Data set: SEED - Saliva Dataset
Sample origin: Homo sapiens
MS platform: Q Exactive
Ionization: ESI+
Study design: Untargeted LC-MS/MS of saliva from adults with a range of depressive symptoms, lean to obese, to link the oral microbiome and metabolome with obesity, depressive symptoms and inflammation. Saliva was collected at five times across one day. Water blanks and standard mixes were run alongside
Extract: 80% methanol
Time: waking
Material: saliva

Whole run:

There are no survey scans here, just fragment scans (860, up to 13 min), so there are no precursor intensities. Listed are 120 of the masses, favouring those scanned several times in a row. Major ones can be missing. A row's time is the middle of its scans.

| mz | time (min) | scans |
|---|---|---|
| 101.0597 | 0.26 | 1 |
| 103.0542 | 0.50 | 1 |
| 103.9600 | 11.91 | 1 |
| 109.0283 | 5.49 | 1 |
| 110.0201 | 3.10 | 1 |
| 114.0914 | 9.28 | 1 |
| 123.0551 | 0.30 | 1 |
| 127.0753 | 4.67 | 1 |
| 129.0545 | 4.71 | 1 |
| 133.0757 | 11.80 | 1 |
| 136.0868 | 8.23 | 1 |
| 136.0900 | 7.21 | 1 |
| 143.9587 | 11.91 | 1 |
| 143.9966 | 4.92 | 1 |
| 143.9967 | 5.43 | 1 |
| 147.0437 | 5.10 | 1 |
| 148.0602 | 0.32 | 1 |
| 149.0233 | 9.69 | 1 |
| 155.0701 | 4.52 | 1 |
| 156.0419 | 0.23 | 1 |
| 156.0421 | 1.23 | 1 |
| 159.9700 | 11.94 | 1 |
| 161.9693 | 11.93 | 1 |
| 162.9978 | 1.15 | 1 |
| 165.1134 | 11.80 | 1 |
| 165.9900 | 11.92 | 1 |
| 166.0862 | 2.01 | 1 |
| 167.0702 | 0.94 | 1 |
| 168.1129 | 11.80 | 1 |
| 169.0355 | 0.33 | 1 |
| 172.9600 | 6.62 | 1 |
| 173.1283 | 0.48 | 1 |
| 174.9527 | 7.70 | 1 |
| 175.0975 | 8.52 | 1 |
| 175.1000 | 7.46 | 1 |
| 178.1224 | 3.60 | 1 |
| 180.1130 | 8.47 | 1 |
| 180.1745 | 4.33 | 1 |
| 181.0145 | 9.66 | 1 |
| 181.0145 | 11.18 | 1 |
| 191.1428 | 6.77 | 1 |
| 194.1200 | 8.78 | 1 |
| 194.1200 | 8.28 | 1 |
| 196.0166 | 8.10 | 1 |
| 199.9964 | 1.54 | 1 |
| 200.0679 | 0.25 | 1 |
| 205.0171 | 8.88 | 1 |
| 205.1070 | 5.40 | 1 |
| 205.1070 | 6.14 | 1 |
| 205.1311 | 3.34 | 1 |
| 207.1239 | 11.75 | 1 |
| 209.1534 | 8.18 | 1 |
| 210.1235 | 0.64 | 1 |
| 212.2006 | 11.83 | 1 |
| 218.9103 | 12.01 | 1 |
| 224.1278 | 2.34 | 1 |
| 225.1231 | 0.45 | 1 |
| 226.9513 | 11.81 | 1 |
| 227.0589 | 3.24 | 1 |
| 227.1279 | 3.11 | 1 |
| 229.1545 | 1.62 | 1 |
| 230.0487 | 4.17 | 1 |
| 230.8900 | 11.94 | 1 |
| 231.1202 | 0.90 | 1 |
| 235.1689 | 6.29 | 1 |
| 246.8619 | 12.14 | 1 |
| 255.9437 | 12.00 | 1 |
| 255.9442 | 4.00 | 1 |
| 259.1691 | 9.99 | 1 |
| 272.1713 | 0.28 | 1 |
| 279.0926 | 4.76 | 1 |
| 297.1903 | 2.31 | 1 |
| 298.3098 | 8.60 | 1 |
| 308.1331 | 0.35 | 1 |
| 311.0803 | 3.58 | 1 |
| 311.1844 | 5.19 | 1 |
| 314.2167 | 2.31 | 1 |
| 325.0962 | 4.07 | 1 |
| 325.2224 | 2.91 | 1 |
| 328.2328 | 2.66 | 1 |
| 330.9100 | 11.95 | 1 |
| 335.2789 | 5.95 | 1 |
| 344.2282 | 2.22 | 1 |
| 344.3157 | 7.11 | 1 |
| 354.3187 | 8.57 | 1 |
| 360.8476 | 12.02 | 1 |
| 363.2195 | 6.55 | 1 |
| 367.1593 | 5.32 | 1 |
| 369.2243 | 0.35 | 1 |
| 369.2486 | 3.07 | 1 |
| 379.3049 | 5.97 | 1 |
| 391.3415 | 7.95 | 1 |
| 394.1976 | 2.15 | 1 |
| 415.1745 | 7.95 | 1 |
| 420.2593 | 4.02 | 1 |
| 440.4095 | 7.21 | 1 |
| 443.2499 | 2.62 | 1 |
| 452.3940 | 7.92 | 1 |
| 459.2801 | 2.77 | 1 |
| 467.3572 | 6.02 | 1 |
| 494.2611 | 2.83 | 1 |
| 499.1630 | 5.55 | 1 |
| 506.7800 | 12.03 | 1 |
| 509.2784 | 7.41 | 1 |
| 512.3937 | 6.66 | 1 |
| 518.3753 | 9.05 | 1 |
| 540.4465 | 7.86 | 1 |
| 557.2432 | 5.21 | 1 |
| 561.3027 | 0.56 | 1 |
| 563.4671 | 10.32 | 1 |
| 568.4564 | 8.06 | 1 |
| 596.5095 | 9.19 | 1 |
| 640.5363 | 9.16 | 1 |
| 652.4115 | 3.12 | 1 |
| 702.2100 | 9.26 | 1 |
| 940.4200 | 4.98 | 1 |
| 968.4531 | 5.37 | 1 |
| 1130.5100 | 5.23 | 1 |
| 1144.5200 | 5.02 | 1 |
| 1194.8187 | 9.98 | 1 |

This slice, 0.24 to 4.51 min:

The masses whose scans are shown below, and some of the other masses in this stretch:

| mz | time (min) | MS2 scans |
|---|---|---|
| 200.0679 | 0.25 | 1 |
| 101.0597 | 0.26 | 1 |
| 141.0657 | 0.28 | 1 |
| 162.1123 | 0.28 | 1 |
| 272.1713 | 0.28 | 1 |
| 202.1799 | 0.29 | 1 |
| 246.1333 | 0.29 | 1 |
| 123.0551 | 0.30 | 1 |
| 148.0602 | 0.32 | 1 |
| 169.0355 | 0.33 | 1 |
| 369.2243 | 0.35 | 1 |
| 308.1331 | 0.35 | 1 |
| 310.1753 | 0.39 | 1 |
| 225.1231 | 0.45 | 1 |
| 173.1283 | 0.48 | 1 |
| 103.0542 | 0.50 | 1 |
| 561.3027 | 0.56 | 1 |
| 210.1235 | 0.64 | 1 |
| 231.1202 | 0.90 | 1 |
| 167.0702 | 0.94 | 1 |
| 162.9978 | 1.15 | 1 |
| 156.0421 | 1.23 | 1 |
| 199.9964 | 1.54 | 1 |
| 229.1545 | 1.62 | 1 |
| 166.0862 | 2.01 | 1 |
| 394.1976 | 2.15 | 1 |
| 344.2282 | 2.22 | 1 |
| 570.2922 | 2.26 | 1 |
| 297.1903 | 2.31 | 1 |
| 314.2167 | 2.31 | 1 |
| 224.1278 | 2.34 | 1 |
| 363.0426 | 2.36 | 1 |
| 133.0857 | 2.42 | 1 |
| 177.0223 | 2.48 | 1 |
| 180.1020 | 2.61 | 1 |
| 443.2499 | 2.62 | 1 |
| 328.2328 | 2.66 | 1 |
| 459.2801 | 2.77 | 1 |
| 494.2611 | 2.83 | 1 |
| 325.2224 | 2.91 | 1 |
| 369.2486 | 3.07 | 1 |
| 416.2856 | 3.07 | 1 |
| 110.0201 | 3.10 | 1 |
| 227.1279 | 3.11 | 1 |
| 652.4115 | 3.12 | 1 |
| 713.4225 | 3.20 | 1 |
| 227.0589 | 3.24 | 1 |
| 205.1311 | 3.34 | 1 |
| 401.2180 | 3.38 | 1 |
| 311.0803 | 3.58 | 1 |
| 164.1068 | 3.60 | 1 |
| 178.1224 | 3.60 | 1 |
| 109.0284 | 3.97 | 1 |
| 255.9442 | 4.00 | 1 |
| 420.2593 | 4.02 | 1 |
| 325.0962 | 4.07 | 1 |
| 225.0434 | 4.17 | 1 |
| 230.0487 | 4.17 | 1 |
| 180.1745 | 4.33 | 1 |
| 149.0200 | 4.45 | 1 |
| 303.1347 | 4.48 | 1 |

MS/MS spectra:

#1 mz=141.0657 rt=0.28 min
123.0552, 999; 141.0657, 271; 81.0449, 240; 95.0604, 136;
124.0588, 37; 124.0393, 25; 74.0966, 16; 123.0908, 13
Losses from the precursor: H2O to 123.0552, CH2O2 to 95.0604, C2H4O2 to 81.0449. Tentatively imidazole propionate, O=C(O)CCc1c[nH]cn1 (C6H8N2O2, [M+H]+). (p = 0.53). Likely class: Azoles.
Structure candidates for C6H8N2O2 [M+H]+, most likely first: 53% imidazole propionate, O=C(O)CCc1c[nH]cn1 | 5% 2-(1,2-dihydropyrazin-2-yl)acetic acid, O=C(O)CC1C=NC=CN1 | 42% not listed

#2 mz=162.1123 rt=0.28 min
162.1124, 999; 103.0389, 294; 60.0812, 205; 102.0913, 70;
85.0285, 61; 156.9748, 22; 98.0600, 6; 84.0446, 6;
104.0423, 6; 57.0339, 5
The ion is C7H16NO3+. (p = 1.00)

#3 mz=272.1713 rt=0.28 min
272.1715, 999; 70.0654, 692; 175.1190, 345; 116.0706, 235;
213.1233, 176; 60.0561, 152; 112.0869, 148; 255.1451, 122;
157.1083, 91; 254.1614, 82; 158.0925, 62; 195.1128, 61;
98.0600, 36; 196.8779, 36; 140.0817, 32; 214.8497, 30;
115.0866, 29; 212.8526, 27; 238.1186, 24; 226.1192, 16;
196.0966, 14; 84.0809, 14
Ion C11H22N5O3+, likely [M+H]+ of C11H21N5O3; structure open. (p = 0.96).
Structure candidates for C11H21N5O3 [M+H]+, most likely first: 40% NC(N)=NCCCC(N)C(=O)N1CCCC1C(=O)O | 7% Prolylarginine, N=C(N)NCCCC(NC(=O)C1CCCN1)C(=O)O | 53% not listed

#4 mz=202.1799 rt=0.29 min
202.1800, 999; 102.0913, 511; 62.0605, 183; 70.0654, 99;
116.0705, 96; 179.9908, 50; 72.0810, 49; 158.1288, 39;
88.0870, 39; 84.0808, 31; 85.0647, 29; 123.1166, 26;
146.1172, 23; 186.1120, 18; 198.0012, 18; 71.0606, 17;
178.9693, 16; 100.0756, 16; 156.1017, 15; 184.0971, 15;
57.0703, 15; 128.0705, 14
Level 3: C11H23NO2 | [M+H]+ | 4-Hydroxy-1-(2-hydroxyethyl)-2,2,6,6-tetramethylpiperidine or isomer | CC1(C)CC(O)CC(C)(C)N1CCO

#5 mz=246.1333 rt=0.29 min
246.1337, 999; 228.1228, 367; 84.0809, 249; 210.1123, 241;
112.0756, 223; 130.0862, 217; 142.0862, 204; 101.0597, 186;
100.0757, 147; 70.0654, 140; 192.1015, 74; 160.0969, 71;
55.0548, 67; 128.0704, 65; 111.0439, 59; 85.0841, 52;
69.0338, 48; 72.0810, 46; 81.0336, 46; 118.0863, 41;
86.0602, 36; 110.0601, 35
The ion is C11H20NO5+. (p = 0.99)

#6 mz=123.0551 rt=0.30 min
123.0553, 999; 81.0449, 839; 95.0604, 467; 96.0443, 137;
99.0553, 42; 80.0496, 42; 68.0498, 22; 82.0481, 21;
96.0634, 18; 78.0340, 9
Comes out with scan 1, and the two masses fit one molecule, C6H8N2O2, as [M+H]+ there and [M+H-H2O]+ here. So this ion is probably C6H7N2O+.

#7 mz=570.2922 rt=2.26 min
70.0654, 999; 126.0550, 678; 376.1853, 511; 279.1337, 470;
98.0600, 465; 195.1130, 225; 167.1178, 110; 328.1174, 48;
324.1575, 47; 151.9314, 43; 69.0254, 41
[M+H]+ of C29H39N5O7; probably O=C(O)C(Cc1ccc(O)cc1)NC(=O)C1CCCN1C(=O)C1CCCN1C(=O)C1CCCN1C(=O)C1CCCN1 or a near isomer. (p = 0.72)

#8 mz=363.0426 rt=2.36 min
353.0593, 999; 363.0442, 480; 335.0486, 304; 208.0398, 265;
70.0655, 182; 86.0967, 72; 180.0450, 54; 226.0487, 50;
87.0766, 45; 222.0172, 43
Losses from the precursor: CO to 335.0486. Low-mass fragments fit 86.0967 C5H12N+, 70.0655 C4H8N+. No confident formula. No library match.

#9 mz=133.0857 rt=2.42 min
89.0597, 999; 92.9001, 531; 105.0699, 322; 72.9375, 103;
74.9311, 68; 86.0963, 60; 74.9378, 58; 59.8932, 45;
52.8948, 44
[M+H]+ of C6H12O3; a weak lead is Paraldehyde, CC1OC(C)OC(C)O1 or something close to it. (p = 0.51).
Structure candidates for C6H12O3 [M+H]+, most likely first: 32% Paraldehyde, CC1OC(C)OC(C)O1 | 19% 9-Crown-3, C1COCCOCCO1 | 49% not listed

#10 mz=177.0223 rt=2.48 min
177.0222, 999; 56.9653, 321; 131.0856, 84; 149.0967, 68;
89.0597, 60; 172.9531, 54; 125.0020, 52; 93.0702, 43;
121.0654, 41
Low-mass fragments fit 89.0597 C4H9O2+. No confident formula. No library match.

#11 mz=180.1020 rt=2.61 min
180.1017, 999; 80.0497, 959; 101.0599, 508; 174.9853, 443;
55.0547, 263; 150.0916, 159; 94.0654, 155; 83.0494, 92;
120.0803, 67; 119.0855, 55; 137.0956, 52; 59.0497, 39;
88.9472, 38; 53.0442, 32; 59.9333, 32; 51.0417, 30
Losses from the precursor: CH2O to 150.0916. [M]+ of C10H14NO2, probably carboxybutylpyridinium, O=C(O)CCCC[n+]1ccccc1. (p = 0.70).
Structure candidates for C10H14NO2 [M]+, most likely first: 70% carboxybutylpyridinium, O=C(O)CCCC[n+]1ccccc1 | 30% not listed

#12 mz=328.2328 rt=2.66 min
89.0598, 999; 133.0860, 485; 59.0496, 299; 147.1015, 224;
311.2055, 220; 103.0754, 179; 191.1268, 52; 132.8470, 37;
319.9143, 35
Losses from the precursor: NH3 to 311.2055. Tentatively COCCOCCOCCOCCOCCOCCOC (C14H30O7, [M+NH4]+). (p = 0.60).
Structure candidates for C14H30O7 [M+NH4]+, most likely first: 60% COCCOCCOCCOCCOCCOCCOC | 40% not listed

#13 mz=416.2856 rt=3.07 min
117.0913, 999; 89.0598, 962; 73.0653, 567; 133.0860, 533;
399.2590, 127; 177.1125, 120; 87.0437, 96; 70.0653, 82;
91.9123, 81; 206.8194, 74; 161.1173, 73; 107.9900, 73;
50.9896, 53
Losses from the precursor: NH3 to 399.2590. [M+NH4]+ of C18H38O9, probably 3,6,9,12,15,18,21,24-octaoxahexacosan-1-ol, CCOCCOCCOCCOCCOCCOCCOCCOCCO. (p = 0.73).
Structure candidates for C18H38O9 [M+NH4]+, most likely first: 73% 3,6,9,12,15,18,21,24-octaoxahexacosan-1-ol, CCOCCOCCOCCOCCOCCOCCOCCOCCO | 27% not listed

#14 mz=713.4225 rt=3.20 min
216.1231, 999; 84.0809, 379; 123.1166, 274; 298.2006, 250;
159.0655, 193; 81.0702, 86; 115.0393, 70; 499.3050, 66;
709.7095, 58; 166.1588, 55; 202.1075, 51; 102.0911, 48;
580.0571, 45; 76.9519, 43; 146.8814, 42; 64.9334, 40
Best ion formula, uncertain: C36H61N2O12+. (p = 0.67)

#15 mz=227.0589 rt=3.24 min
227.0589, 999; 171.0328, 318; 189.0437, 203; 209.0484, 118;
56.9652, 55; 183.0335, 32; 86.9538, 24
Likely metal adduct ion. (p = 0.97)

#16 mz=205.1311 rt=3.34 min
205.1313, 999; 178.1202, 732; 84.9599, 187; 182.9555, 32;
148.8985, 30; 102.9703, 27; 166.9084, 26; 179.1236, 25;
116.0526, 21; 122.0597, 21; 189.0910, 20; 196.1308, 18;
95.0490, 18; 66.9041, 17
Losses from the precursor: HCN to 178.1202. The ion is C10H18N2NaO+. A better scan would help confirm this. (p = 0.93)

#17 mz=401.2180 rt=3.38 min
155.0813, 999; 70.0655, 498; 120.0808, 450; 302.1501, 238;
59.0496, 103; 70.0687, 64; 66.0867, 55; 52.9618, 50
Low-mass fragments fit 155.0813 C7H11N2O2+, 120.0808 C8H10N+, 70.0655 C4H8N+, 59.0496 C3H7O+. Candidate ion formulas, none certain: C21H29N4O4+, score 0.62. Top candidate: [M+H]+ of C21H28N4O4. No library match.

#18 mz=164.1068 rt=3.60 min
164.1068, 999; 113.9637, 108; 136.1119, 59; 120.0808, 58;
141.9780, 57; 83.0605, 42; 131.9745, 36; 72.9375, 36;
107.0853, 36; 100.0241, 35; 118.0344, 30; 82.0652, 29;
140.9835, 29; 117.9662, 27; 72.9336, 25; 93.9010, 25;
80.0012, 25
Losses from the precursor: CO to 136.1119. Ion C10H14NO+, likely [M+H]+ of C10H13NO; structure open.

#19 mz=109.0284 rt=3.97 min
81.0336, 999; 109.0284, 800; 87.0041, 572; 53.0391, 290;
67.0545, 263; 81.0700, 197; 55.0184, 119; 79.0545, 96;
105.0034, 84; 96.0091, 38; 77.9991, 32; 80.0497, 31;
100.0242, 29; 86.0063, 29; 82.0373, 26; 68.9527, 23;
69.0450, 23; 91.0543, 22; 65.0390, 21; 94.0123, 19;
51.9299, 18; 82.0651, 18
Losses from the precursor: CO to 81.0336. [M+H-H2O]+ of C6H6O3; a weak lead is 5-Hydroxymethyl-2-furancarboxaldehyde, O=Cc1ccc(CO)o1 or something close to it. (p = 0.54).
Structure candidates, most likely first: 27% 5-Hydroxymethyl-2-furancarboxaldehyde, O=Cc1ccc(CO)o1 as [M+H-H2O]+ | 4% 1,4-benzoquinone, O=C1C=CC(=O)C=C1 as [M+H]+ | 69% not listed

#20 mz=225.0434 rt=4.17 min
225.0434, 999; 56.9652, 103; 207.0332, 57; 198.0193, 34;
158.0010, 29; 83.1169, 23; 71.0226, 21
Likely siloxane background ion. (p = 0.95)

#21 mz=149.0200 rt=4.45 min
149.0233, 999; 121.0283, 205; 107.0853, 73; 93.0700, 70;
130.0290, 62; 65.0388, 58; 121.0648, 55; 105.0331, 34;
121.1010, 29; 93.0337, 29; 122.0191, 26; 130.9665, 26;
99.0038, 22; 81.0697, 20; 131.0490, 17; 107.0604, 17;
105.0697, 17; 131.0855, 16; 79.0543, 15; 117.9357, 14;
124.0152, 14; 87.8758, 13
Low-mass fragments fit 93.0337 C6H5O+, 65.0388 C5H5+. No confident formula. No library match.

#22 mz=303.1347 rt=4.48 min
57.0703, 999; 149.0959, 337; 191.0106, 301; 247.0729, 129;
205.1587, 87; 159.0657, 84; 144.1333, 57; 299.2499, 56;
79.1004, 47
Losses from the precursor: C4H8 to 247.0729. Best ion formula, uncertain: C14H24O5P+. (p = 0.65).
Structure candidates for C14H23O5P [M+H]+, most likely first: 19% (3,5-ditert-butyl-4-hydroxyphenyl) dihydrogen phosphate, CC(C)(C)c1cc(OP(=O)(O)O)cc(C(C)(C)C)c1O | 4% CC(C)(C)c1cc(OP(=O)(O)O)c(C(C)(C)C)cc1O (in silico) | 77% not listed

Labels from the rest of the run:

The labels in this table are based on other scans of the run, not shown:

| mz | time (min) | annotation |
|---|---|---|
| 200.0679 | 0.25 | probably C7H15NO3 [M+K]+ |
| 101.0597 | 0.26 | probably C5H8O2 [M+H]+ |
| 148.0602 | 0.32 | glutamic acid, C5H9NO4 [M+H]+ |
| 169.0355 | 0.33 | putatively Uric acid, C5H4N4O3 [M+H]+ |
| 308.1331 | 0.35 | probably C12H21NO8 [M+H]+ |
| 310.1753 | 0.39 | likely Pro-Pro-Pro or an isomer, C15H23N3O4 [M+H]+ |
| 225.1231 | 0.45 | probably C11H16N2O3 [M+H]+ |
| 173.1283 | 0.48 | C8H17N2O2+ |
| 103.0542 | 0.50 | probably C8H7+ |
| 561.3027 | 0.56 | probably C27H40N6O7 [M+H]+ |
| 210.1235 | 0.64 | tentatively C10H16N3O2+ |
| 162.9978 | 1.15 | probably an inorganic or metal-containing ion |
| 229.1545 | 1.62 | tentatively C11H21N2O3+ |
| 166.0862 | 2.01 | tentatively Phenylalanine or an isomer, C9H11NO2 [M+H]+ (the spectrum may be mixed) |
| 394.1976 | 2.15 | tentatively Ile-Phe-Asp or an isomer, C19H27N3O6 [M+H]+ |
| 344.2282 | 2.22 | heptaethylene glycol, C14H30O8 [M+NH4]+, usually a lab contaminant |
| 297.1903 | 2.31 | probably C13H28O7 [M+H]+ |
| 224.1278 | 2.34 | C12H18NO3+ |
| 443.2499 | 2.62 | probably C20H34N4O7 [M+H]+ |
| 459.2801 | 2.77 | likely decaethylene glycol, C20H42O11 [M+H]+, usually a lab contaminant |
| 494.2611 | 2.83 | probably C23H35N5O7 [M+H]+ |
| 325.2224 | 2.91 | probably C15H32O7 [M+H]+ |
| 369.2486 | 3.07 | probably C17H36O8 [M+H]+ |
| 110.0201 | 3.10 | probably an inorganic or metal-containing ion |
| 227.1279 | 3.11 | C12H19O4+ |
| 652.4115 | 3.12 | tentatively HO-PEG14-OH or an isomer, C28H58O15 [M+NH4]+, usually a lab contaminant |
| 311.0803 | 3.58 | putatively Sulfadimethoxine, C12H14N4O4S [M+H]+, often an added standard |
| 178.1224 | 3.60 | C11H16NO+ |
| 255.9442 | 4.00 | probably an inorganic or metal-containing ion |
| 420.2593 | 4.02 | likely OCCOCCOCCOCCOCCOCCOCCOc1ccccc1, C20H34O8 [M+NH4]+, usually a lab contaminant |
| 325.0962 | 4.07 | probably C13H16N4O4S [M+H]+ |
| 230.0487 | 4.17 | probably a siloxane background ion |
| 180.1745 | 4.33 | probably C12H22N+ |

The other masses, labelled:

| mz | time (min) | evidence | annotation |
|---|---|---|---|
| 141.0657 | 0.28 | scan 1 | tentatively imidazole propionate, C6H8N2O2 [M+H]+ |
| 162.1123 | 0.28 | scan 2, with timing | probably [M+H]+ of the molecule that gives 200.0679 (C7H15NO3) |
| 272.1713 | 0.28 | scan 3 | probably C11H21N5O3 [M+H]+ |
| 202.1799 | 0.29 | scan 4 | tentatively 4-Hydroxy-1-(2-hydroxyethyl)-2,2,6,6-tetramethylpiperidine or an isomer, C11H23NO2 [M+H]+, usually a lab contaminant |
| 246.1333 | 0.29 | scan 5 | C11H20NO5+ |
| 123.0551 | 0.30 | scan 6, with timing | probably [M+H-H2O]+ of the molecule that gives 141.0657 (tentatively imidazole propionate) |
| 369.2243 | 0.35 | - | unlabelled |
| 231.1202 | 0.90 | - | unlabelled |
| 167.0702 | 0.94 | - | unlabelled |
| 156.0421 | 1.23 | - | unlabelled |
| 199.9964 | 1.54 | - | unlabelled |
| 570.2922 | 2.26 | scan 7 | likely O=C(O)C(Cc1ccc(O)cc1)NC(=O)C1CCCN1C(=O)C1CCCN1C(=O)C1CCCN1C(=O)C1CCCN1 or an isomer, C29H39N5O7 [M+H]+ |
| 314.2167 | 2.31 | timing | probably [M+NH4]+ of the molecule that gives 297.1903 (C13H28O7) |
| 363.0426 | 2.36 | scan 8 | unlabelled |
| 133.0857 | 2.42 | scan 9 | tentatively Paraldehyde or an isomer, C6H12O3 [M+H]+ |
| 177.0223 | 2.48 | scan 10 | unlabelled |
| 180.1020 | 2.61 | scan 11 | likely carboxybutylpyridinium, C10H14NO2 [M]+ |
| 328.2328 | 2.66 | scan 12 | tentatively COCCOCCOCCOCCOCCOCCOC, C14H30O7 [M+NH4]+, usually a lab contaminant |
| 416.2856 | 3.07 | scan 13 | likely 3,6,9,12,15,18,21,24-octaoxahexacosan-1-ol, C18H38O9 [M+NH4]+, usually a lab contaminant |
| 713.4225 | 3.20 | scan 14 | tentatively C36H61N2O12+ |
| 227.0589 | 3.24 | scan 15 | probably a metal adduct ion |
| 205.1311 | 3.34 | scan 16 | probably C10H18N2NaO+ |
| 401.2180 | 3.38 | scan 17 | unlabelled |
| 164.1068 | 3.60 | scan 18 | probably C10H13NO [M+H]+ |
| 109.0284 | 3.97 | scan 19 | tentatively 5-Hydroxymethyl-2-furancarboxaldehyde or an isomer, C6H6O3 [M+H-H2O]+ |
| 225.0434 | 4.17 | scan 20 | probably a siloxane background ion |
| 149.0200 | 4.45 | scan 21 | unlabelled |
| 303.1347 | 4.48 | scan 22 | tentatively C14H24O5P+ |

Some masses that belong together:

- At 0.25 min, 2 masses probably come from one molecule, C7H15NO3: 200.0679 [M+K]+ and 162.1123 [M+H]+.
- At 0.28 min, 2 masses probably come from one molecule, tentatively imidazole propionate (C6H8N2O2): 141.0657 [M+H]+ and 123.0551 [M+H-H2O]+.
- At 2.31 min, 2 masses probably come from one molecule, C13H28O7: 297.1903 [M+H]+ and 314.2167 [M+NH4]+.